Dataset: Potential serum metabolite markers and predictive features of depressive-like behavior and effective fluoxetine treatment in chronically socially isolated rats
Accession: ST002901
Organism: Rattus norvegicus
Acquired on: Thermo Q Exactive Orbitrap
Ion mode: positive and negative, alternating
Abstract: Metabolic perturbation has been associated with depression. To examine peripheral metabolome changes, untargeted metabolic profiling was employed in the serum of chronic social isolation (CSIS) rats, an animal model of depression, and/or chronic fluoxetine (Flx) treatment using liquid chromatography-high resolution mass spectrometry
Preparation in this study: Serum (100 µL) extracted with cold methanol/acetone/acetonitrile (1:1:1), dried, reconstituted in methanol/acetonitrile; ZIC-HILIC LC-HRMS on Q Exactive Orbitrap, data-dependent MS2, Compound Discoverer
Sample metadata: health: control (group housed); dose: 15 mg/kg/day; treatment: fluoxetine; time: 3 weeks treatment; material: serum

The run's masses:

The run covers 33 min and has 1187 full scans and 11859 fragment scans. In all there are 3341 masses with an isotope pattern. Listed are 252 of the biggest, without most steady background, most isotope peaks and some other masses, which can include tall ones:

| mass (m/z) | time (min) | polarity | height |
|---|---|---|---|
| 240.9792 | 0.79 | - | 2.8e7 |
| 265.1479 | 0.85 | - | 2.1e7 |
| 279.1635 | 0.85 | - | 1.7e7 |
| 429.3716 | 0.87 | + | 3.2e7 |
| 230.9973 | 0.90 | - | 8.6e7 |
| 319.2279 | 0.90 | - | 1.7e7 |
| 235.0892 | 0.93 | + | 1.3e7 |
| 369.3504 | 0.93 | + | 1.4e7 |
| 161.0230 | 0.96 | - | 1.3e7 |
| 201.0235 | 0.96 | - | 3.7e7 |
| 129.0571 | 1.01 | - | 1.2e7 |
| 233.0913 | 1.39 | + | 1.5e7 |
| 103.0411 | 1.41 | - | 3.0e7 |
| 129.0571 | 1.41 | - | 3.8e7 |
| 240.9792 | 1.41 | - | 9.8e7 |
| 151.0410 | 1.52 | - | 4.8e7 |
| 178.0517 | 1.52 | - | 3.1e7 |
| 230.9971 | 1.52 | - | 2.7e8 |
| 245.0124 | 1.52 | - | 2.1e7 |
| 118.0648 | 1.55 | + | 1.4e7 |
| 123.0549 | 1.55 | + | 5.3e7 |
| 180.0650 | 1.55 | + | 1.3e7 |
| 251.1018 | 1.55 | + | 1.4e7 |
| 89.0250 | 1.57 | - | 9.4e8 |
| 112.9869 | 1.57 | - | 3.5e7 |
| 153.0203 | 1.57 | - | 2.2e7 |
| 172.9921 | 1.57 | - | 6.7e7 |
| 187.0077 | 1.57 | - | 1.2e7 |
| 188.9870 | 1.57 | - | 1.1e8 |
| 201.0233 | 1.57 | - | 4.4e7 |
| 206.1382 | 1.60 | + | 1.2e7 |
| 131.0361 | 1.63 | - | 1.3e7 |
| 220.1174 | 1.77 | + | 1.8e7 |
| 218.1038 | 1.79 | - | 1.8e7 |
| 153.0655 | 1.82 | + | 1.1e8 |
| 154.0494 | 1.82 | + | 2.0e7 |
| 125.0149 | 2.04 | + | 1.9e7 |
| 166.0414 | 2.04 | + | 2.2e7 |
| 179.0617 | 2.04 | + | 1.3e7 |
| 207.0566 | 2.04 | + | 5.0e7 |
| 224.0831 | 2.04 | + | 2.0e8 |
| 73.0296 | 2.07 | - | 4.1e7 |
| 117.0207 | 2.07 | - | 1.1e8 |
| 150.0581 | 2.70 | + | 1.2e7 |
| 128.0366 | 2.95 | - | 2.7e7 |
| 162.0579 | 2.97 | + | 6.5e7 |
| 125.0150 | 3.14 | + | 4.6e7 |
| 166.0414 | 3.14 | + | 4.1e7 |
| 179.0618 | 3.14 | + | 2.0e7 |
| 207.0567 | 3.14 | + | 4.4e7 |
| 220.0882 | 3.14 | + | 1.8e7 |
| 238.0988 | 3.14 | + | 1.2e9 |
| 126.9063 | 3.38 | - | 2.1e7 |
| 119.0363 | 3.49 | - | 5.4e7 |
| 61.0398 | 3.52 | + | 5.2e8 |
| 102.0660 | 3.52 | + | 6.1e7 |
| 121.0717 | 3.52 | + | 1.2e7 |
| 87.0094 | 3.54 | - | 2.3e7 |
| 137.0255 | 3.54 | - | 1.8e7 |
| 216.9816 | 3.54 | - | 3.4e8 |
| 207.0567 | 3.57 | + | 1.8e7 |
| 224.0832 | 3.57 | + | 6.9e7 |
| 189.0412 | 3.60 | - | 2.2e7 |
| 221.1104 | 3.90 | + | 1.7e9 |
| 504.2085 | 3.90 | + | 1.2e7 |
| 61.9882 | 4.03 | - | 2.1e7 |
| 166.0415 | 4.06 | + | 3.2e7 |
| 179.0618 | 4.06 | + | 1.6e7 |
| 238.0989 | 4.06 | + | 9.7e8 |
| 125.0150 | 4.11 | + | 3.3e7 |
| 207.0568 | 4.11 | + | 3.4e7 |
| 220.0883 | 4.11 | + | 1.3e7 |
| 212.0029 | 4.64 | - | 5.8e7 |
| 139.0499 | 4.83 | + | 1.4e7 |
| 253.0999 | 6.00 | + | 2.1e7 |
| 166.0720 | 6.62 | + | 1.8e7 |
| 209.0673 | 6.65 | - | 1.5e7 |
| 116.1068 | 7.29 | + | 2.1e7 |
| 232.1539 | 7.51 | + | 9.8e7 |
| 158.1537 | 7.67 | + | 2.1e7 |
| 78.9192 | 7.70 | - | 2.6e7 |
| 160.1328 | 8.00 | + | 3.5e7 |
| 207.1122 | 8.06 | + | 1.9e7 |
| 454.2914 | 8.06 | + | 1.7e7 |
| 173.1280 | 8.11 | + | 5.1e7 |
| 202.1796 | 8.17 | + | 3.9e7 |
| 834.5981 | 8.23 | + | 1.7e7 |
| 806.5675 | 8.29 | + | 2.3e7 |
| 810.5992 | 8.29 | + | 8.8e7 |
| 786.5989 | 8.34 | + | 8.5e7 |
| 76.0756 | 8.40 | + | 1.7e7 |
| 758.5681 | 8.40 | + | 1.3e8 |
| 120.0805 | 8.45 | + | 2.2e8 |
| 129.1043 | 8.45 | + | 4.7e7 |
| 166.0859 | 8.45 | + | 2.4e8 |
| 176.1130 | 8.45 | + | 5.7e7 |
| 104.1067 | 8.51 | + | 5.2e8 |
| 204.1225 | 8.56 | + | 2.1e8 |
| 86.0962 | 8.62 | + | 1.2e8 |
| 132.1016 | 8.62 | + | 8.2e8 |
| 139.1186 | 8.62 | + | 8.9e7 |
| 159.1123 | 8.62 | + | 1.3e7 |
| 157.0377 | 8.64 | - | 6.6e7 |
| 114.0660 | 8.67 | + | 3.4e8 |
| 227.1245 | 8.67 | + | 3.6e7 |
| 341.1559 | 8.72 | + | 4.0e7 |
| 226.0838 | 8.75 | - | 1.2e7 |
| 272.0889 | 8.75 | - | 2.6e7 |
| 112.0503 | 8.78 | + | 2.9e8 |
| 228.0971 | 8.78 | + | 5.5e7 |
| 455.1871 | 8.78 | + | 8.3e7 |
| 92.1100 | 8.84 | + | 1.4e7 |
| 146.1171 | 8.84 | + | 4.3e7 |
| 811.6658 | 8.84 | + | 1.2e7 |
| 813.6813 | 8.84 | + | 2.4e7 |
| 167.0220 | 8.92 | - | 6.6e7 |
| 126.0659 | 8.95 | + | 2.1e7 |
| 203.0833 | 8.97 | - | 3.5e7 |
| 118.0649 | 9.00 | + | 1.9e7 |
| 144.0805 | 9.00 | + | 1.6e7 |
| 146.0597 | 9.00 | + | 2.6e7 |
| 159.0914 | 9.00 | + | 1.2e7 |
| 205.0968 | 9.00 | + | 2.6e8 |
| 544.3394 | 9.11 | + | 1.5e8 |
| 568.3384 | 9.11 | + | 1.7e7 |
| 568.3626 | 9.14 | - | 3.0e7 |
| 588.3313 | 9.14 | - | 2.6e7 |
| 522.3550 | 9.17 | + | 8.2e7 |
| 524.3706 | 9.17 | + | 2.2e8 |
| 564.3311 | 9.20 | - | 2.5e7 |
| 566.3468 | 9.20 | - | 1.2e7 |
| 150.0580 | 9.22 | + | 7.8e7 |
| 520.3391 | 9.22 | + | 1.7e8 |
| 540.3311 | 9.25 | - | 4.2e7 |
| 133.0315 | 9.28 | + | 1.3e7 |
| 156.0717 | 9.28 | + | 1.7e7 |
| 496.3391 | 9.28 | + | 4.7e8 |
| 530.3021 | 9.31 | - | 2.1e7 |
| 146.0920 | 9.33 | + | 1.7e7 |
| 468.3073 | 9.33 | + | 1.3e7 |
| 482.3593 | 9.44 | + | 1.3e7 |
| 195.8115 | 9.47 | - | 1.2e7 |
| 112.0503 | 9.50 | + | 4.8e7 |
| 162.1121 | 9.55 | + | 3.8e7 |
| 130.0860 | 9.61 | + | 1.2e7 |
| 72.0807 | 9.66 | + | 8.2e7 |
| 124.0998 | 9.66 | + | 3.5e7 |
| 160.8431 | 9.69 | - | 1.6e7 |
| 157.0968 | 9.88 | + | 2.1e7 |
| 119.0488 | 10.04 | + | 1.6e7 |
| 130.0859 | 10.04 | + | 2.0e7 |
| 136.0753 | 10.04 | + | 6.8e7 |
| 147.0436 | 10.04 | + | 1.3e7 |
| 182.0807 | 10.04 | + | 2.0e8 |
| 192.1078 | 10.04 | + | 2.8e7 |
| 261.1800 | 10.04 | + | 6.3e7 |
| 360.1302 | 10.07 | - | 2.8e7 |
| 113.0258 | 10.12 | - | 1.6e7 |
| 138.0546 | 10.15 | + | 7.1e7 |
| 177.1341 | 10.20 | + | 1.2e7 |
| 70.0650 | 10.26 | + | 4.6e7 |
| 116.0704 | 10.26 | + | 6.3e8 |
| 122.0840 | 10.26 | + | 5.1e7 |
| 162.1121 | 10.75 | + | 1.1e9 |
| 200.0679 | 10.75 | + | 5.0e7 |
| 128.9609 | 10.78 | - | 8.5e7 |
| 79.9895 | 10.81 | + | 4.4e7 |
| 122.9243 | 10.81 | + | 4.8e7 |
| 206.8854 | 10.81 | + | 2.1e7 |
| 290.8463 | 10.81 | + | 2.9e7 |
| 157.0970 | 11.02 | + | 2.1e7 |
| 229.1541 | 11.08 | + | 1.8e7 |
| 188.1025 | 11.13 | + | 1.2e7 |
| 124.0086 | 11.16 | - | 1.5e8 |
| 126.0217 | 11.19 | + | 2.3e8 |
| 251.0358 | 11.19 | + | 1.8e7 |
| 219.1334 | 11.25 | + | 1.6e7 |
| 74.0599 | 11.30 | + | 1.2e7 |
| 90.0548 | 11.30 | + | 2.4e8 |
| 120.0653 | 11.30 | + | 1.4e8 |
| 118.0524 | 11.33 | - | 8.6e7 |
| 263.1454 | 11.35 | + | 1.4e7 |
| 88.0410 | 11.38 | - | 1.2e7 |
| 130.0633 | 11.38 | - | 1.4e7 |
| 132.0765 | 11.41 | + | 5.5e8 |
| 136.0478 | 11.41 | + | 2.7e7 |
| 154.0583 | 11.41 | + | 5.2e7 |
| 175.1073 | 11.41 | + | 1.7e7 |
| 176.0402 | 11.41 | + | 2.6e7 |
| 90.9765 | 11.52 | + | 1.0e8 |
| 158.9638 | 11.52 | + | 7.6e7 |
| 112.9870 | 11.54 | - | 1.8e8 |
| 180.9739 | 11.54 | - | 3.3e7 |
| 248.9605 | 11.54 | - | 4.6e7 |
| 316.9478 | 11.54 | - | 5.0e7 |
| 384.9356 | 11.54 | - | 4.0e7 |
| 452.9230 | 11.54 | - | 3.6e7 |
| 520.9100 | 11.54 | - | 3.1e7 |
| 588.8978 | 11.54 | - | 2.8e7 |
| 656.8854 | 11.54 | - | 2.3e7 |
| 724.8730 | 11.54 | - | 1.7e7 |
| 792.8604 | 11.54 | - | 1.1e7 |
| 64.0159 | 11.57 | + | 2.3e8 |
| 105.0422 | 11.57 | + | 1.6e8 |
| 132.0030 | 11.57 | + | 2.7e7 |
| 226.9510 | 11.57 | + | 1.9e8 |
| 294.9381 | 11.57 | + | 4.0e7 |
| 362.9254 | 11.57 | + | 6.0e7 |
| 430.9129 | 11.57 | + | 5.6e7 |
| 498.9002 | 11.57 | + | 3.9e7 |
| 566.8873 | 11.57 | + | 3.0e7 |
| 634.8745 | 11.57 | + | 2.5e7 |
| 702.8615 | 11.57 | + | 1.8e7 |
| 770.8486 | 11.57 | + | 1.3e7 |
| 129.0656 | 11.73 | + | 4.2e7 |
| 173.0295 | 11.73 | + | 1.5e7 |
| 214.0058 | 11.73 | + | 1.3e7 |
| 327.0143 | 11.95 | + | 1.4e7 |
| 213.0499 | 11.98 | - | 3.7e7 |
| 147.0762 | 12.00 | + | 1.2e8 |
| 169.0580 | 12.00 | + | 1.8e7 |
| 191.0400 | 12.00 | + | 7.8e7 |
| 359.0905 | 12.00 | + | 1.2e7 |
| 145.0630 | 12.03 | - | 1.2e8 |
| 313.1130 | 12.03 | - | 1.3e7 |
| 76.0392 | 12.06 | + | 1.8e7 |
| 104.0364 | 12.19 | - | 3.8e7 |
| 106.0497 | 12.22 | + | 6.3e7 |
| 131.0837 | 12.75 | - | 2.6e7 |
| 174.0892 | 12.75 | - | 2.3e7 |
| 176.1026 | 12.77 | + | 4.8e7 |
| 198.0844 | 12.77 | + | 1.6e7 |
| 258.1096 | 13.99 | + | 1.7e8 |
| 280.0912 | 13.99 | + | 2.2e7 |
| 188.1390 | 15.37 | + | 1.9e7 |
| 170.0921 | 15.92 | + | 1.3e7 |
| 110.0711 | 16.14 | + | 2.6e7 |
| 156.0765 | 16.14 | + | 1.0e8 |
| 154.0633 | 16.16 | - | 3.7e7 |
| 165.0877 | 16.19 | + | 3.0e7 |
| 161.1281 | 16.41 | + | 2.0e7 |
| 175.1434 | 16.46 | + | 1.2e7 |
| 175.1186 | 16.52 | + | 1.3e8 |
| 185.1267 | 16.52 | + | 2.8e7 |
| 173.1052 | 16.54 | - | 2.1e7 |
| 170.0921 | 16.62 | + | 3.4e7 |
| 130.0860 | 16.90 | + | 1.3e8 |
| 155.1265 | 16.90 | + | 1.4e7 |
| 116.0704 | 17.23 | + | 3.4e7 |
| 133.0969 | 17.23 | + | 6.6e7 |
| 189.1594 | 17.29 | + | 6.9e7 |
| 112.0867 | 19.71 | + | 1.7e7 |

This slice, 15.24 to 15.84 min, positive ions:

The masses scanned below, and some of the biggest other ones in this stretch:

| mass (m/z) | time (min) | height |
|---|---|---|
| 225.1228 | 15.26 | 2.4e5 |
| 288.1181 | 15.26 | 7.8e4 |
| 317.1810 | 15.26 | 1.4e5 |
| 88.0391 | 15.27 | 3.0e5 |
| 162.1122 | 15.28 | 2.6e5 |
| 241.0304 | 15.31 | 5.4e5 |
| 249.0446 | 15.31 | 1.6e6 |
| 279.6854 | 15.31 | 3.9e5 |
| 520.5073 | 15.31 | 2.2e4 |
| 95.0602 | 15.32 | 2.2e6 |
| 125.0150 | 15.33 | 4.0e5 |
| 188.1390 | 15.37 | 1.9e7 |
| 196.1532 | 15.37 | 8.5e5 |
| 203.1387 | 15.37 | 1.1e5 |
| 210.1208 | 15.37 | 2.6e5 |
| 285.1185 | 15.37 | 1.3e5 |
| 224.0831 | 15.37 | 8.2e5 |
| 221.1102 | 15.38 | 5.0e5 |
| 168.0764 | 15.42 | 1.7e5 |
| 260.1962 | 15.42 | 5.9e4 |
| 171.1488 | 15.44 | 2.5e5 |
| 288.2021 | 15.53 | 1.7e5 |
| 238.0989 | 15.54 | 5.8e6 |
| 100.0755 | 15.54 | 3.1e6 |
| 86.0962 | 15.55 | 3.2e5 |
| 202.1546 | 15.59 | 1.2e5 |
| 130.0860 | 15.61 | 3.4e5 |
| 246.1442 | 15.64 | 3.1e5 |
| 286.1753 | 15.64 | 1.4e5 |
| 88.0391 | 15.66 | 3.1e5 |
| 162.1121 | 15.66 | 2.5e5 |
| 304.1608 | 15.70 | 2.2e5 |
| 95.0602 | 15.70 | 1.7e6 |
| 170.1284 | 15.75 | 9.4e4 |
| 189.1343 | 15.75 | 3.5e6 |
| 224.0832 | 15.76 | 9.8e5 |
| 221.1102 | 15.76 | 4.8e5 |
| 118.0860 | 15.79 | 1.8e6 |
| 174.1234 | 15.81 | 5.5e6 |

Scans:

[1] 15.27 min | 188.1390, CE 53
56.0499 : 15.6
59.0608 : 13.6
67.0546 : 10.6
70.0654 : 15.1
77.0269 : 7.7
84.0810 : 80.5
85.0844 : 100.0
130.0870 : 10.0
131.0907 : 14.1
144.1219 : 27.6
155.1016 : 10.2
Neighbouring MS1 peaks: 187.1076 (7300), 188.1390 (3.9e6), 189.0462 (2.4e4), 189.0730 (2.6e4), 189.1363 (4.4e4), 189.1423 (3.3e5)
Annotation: Ion formula C8H18N3O2+; adduct and structure open. Some main peaks are unassigned, so the spectrum may be mixed.

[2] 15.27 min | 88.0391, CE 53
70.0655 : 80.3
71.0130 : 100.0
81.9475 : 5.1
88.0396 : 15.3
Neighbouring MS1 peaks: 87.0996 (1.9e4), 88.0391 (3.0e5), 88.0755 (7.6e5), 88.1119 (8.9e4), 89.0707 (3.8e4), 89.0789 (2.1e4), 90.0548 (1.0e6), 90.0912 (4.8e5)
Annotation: Ion formula C3H6NO2+; adduct and structure open. Estimated probability 1.00.
Assigned peaks: 71.0130 C3H3O2+ (NH3 lost) | 88.0396 precursor

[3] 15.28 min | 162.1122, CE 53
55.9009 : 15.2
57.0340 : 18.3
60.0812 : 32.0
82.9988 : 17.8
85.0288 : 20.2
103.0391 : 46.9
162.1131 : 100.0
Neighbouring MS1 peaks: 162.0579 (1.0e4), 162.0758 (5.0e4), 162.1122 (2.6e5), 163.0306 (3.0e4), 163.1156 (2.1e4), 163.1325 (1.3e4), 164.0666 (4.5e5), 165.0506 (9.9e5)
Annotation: Ion formula C7H16NO3+; adduct and structure open. Estimated probability 1.00.
Assigned peaks: 57.0340 C3H5O+ | 60.0812 C3H10N+ | 85.0288 C4H5O2+ | 103.0391 C4H7O3+ (C3H9N lost) | 162.1131 precursor

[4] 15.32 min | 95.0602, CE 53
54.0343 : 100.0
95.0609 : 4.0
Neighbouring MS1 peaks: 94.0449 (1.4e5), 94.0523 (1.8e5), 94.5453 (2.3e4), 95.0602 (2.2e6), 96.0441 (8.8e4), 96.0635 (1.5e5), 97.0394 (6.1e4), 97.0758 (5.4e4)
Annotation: Ion formula C5H7N2+; adduct and structure open. Estimated probability 1.00.
Assigned peaks: 54.0343 C3H4N+ (C2H3N lost) | 95.0609 precursor

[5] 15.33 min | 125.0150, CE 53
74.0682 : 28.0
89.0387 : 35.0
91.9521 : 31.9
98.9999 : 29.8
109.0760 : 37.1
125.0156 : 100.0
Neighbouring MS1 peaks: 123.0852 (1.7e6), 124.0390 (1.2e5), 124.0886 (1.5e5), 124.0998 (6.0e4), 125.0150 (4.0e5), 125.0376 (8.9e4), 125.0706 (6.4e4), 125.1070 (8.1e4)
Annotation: Best ion formula, uncertain: C7H6Cl+. This scan alone may not settle the call.

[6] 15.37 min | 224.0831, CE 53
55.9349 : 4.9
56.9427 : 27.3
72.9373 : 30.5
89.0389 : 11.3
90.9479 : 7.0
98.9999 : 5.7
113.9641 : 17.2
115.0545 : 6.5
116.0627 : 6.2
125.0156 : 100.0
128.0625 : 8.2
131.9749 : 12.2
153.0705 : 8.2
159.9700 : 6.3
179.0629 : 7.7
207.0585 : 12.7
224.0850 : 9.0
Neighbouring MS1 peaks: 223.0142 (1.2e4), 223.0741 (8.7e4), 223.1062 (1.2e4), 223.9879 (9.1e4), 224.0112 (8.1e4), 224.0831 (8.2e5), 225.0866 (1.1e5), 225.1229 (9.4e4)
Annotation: Ion formula C12H15ClNO+; adduct and structure open. Estimated probability 1.00. Likely class: Benzene and substituted derivatives.
Assigned peaks: 89.0389 C7H5+ | 98.9999 C5H4Cl+ | 115.0545 C9H7+ | 125.0156 C7H6Cl+ (C5H9NO lost) | 179.0629 C11H12Cl+ (CH3NO lost) | 207.0585 C12H12ClO+ (NH3 lost) | 224.0850 precursor

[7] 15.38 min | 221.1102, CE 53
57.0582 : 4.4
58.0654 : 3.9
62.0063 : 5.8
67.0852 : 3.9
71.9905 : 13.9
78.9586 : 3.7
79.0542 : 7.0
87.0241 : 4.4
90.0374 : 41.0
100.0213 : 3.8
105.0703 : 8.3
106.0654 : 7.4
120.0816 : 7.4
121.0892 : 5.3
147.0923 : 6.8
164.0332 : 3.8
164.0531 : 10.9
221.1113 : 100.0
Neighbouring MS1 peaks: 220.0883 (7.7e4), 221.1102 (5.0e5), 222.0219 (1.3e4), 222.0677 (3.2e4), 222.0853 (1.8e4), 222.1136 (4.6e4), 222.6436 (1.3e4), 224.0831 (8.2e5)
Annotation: Tentatively Xylazine, Cc1cccc(C)c1NC1=NCCCS1 (C12H16N2S, [M+H]+). Estimated probability 0.62. Likely class: Benzene and substituted derivatives.
Assigned peaks: 58.0654 C3H8N+ | 62.0063 CH4NS+ | 71.9905 C2H2NS+ | 79.0542 C6H7+ | 90.0374 C3H8NS+ | 100.0213 C4H6NS+ | 105.0703 C8H9+ | 106.0654 C7H8N+ | 120.0816 C8H10N+ | 121.0892 C8H11N+• | 147.0923 C9H11N2+ (C3H6S lost) | 164.0531 C9H10NS+ (C3H7N lost) | 221.1113 precursor
Candidates for C12H16N2S [M+H]+, with the chance of each: Xylazine, Cc1cccc(C)c1NC1=NCCCS1: 0.62 | not listed: 0.38

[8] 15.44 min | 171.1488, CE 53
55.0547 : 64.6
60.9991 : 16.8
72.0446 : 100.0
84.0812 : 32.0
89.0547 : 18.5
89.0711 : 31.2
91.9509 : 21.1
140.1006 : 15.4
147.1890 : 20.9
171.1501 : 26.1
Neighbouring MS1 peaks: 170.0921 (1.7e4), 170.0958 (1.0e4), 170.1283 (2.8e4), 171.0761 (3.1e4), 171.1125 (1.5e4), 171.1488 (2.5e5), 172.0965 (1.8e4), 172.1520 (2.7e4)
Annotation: Ion C9H19N2O+, likely [M+H]+ of C9H18N2O; structure open. Estimated probability 0.95.
Assigned peaks: 55.0547 C4H7+ | 72.0446 C3H6NO+ (C6H13N lost) | 84.0812 C5H10N+ (C4H9NO lost) | 89.0711 C3H9N2O+ (C6H10 lost) | 171.1501 precursor

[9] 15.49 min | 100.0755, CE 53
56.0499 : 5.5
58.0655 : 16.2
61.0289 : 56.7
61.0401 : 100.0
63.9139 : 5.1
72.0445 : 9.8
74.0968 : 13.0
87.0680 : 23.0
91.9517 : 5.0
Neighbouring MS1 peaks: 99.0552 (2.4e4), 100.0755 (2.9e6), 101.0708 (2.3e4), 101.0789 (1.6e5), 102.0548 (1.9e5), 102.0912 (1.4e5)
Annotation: Ion formula C5H10NO+; adduct and structure open. Some main peaks are unassigned, so the spectrum may be mixed.

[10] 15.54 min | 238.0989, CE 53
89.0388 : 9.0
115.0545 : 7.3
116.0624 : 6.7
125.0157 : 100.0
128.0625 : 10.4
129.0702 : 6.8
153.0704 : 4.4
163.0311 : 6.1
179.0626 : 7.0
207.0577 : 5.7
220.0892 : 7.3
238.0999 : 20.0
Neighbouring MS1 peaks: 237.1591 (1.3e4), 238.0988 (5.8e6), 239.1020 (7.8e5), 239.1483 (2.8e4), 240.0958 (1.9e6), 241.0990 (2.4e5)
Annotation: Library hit: Ketamine; C13H16ClNO; [M+H]+; CNC1(c2ccccc2Cl)CCCCC1=O. (Benzene and substituted derivatives).
Assigned peaks: 89.0388 C7H5+ | 115.0545 C9H7+ | 125.0157 C7H6Cl+ chlorobenzyl | 128.0625 C10H8+• | 129.0702 C10H9+ | 163.0311 C10H8Cl+ (C3H9NO lost) | 238.0999 precursor

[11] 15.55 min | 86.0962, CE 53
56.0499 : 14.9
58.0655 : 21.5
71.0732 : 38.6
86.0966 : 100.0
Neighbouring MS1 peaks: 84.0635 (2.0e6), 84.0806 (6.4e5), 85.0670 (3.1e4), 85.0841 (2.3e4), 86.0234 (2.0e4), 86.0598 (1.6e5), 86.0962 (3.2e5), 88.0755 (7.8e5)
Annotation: Ion formula C5H12N+; adduct and structure open. Estimated probability 1.00. Likely class: Organonitrogen compounds. Possibly formed in the source.
Assigned peaks: 56.0499 C3H6N+ (C2H6 lost) | 58.0655 C3H8N+ (C2H4 lost) | 86.0966 precursor

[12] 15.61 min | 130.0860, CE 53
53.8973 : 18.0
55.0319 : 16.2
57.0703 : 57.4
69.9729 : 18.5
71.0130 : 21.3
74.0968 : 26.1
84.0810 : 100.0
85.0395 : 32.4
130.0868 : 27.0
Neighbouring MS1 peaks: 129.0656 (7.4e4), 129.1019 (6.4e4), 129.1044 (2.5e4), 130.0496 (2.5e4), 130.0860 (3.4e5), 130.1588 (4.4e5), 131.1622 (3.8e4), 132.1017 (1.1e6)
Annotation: Ion formula C6H12NO2+; adduct and structure open. Possibly formed in the source. Estimated probability 1.00.
Assigned peaks: 57.0703 C4H9+ (C2H3NO2 lost) | 71.0130 C3H3O2+ (C3H9N lost) | 74.0968 C4H12N+ (C2O2 lost) | 84.0810 C5H10N+ (CH2O2 lost) | 130.0868 precursor

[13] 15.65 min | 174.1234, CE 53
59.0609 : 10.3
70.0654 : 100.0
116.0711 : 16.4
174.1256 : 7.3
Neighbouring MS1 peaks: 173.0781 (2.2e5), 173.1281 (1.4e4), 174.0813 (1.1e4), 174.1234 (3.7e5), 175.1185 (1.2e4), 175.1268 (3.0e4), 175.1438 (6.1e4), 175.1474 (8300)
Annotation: Tentatively NIO, CC(=N)NCCCC(N)C(=O)O (C7H15N3O2, [M+H]+). Estimated probability 0.62. Likely class: Carboxylic acids and derivatives.
Assigned peaks: 59.0609 C2H7N2+ | 70.0654 C4H8N+ | 116.0711 C5H10NO2+ (C2H6N2 lost) | 174.1256 precursor
Candidates for C7H15N3O2 [M+H]+, with the chance of each: NIO, CC(=N)NCCCC(N)C(=O)O: 0.62 | 5-amino-2-(2-aminoethylideneamino)pentanoic acid, NCC=NC(CCCN)C(=O)O: 0.03 | not listed: 0.35

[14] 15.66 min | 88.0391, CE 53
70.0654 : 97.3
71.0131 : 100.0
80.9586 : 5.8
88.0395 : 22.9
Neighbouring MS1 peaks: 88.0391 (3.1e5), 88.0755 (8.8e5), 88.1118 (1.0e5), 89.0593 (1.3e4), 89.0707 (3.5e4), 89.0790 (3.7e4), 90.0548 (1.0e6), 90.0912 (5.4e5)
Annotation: Ion formula C3H6NO2+; adduct and structure open. Estimated probability 0.99.
Assigned peaks: 71.0131 C3H3O2+ (NH3 lost) | 88.0395 precursor

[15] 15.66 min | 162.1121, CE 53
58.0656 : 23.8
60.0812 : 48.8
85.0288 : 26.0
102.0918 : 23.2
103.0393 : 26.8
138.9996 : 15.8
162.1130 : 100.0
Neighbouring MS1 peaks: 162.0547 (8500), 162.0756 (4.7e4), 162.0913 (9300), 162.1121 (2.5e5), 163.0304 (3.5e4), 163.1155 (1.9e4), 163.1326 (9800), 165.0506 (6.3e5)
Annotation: Ion formula C7H16NO3+; adduct and structure open. Estimated probability 1.00. Likely class: Organonitrogen compounds.
Assigned peaks: 58.0656 C3H8N+ | 60.0812 C3H10N+ | 85.0288 C4H5O2+ | 102.0918 C5H12NO+ (C2H4O2 lost) | 103.0393 C4H7O3+ (C3H9N lost) | 162.1130 precursor

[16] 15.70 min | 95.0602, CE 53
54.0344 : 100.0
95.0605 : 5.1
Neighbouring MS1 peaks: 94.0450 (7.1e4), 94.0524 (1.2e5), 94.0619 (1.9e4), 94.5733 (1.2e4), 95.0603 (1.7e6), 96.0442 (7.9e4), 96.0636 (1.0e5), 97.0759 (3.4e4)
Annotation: Ion formula C5H7N2+; adduct and structure open. Estimated probability 0.98.
Assigned peaks: 54.0344 C3H4N+ (C2H3N lost) | 95.0605 precursor

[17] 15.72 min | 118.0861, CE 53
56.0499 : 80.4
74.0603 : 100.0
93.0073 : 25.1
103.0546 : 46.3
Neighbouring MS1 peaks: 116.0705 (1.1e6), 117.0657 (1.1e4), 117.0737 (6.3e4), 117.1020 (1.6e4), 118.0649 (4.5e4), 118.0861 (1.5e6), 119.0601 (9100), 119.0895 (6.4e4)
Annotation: Ion formula C5H12NO2+; adduct and structure open. Estimated probability 0.99.
Assigned peaks: 56.0499 C3H6N+ (C2H6O2 lost) | 74.0603 C3H8NO+ (C2H4O lost)

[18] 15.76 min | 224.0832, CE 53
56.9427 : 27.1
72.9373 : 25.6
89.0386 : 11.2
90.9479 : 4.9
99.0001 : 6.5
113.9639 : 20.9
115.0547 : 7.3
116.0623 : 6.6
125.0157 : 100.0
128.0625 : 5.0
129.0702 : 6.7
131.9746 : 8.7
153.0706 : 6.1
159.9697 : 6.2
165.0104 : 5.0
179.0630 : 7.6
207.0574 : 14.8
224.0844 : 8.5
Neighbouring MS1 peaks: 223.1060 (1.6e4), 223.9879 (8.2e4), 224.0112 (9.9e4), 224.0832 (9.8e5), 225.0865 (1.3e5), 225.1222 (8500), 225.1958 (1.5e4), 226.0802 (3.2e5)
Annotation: Ion formula C12H15ClNO+; adduct and structure open. Estimated probability 1.00. Likely class: Benzene and substituted derivatives.
Assigned peaks: 89.0386 C7H5+ | 99.0001 C5H4Cl+ | 115.0547 C9H7+ | 125.0157 C7H6Cl+ (C5H9NO lost) | 129.0702 C10H9+ (C2H6ClNO lost) | 165.0104 C9H6ClO+ (C3H9N lost) | 179.0630 C11H12Cl+ (CH3NO lost) | 207.0574 C12H12ClO+ (NH3 lost) | 224.0844 precursor

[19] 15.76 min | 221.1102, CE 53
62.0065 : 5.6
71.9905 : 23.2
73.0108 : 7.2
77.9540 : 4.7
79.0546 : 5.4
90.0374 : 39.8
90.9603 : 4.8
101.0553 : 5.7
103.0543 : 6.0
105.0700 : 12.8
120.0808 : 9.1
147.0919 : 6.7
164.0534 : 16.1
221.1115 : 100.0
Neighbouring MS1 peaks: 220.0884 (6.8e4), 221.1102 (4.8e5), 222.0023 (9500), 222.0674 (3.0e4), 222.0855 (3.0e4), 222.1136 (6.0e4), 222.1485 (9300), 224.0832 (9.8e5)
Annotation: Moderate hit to Xylazine, Cc1cccc(C)c1NC1=NCCCS1; C12H16N2S as [M+H]+. The formula is firmer than the structure.
Assigned peaks: 62.0065 CH4NS+ | 71.9905 C2H2NS+ | 73.0108 C3H5S+ | 90.0374 C3H8NS+ | 103.0543 C8H7+ | 105.0700 C8H9+ | 120.0808 C8H10N+ | 147.0919 C9H11N2+ (C3H6S lost) | 164.0534 C9H10NS+ (C3H7N lost) | 221.1115 precursor

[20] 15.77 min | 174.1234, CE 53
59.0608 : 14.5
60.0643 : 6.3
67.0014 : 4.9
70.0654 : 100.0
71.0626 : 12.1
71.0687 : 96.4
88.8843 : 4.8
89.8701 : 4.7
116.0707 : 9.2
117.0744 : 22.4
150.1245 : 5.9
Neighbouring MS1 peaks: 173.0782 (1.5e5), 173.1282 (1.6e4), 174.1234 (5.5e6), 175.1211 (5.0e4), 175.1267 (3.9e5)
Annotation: Tentatively NIO, CC(=N)NCCCC(N)C(=O)O or a related isomer (C7H15N3O2, [M+H]+). Some main peaks are unassigned, so the spectrum may be mixed.

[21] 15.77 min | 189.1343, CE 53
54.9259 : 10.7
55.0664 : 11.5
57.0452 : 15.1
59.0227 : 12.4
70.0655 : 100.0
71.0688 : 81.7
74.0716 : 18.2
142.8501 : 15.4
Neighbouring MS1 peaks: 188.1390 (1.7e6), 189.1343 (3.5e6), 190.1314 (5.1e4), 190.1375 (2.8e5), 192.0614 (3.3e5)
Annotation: Ion C7H17N4O2+, likely [M+H]+ of C7H16N4O2; structure open. Estimated probability 0.98.
Assigned peaks: 57.0452 C2H5N2+ | 70.0655 C4H8N+
Candidates for C7H16N4O2 [M+H]+, with the chance of each: Targinine, CNC(=N)NCCCC(N)C(=O)O: 0.37 | N(5)-methyl-arginine, CN(CCCC(N)C(=O)O)C(=N)N: 0.13 | not listed: 0.50

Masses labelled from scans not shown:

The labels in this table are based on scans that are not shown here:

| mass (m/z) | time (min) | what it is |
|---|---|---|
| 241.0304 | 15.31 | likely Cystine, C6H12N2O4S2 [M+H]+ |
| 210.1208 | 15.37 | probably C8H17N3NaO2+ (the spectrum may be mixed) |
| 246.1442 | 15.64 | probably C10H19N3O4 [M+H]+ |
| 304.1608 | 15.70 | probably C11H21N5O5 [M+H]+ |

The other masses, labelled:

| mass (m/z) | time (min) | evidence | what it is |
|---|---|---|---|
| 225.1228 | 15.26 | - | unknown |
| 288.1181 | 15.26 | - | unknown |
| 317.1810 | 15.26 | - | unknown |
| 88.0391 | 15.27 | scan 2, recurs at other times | C3H6NO2+ (perhaps background, or a peak's tail) |
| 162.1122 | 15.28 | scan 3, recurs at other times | C7H16NO3+ (perhaps background, or a peak's tail) |
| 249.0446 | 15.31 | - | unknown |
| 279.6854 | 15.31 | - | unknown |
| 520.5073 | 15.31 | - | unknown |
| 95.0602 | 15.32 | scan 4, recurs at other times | C5H7N2+ (perhaps background, or a peak's tail) |
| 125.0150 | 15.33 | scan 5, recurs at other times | tentatively C7H6Cl+ (perhaps background, or a peak's tail) |
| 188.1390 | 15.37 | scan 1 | probably C8H18N3O2+ (the spectrum may be mixed) |
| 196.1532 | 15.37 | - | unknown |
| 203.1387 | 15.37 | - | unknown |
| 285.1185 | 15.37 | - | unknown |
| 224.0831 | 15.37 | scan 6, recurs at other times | C12H15ClNO+ (perhaps background, or a peak's tail) |
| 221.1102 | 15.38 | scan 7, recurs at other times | tentatively Xylazine, C12H16N2S [M+H]+ (perhaps background, or a peak's tail) |
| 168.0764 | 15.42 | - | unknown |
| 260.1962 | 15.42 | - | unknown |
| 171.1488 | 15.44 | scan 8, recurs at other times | probably C9H18N2O [M+H]+ (perhaps background, or a peak's tail) |
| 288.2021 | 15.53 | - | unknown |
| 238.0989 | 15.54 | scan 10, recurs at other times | putatively Ketamine, C13H16ClNO [M+H]+ (perhaps background, or a peak's tail) |
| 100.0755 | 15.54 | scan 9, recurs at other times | probably C5H10NO+ (the spectrum may be mixed) (perhaps background, or a peak's tail) |
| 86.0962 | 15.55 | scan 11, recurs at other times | C5H12N+ (perhaps background, or a peak's tail) |
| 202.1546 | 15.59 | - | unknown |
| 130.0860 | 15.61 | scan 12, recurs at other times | C6H12NO2+ (perhaps background, or a peak's tail) |
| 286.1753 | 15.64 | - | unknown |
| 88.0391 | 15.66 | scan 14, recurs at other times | C3H6NO2+ (perhaps background, or a peak's tail) |
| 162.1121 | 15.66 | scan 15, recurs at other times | C7H16NO3+ (perhaps background, or a peak's tail) |
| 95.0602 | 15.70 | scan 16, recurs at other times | C5H7N2+ (perhaps background, or a peak's tail) |
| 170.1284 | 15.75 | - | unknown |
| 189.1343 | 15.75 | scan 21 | probably C7H16N4O2 [M+H]+ |
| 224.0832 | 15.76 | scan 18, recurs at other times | C12H15ClNO+ (perhaps background, or a peak's tail) |
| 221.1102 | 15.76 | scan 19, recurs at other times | tentatively Xylazine or an isomer, C12H16N2S [M+H]+ (perhaps background, or a peak's tail) |
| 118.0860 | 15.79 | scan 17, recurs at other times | C5H12NO2+ (perhaps background, or a peak's tail) |
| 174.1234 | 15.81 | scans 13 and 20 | tentatively NIO, C7H15N3O2 [M+H]+ |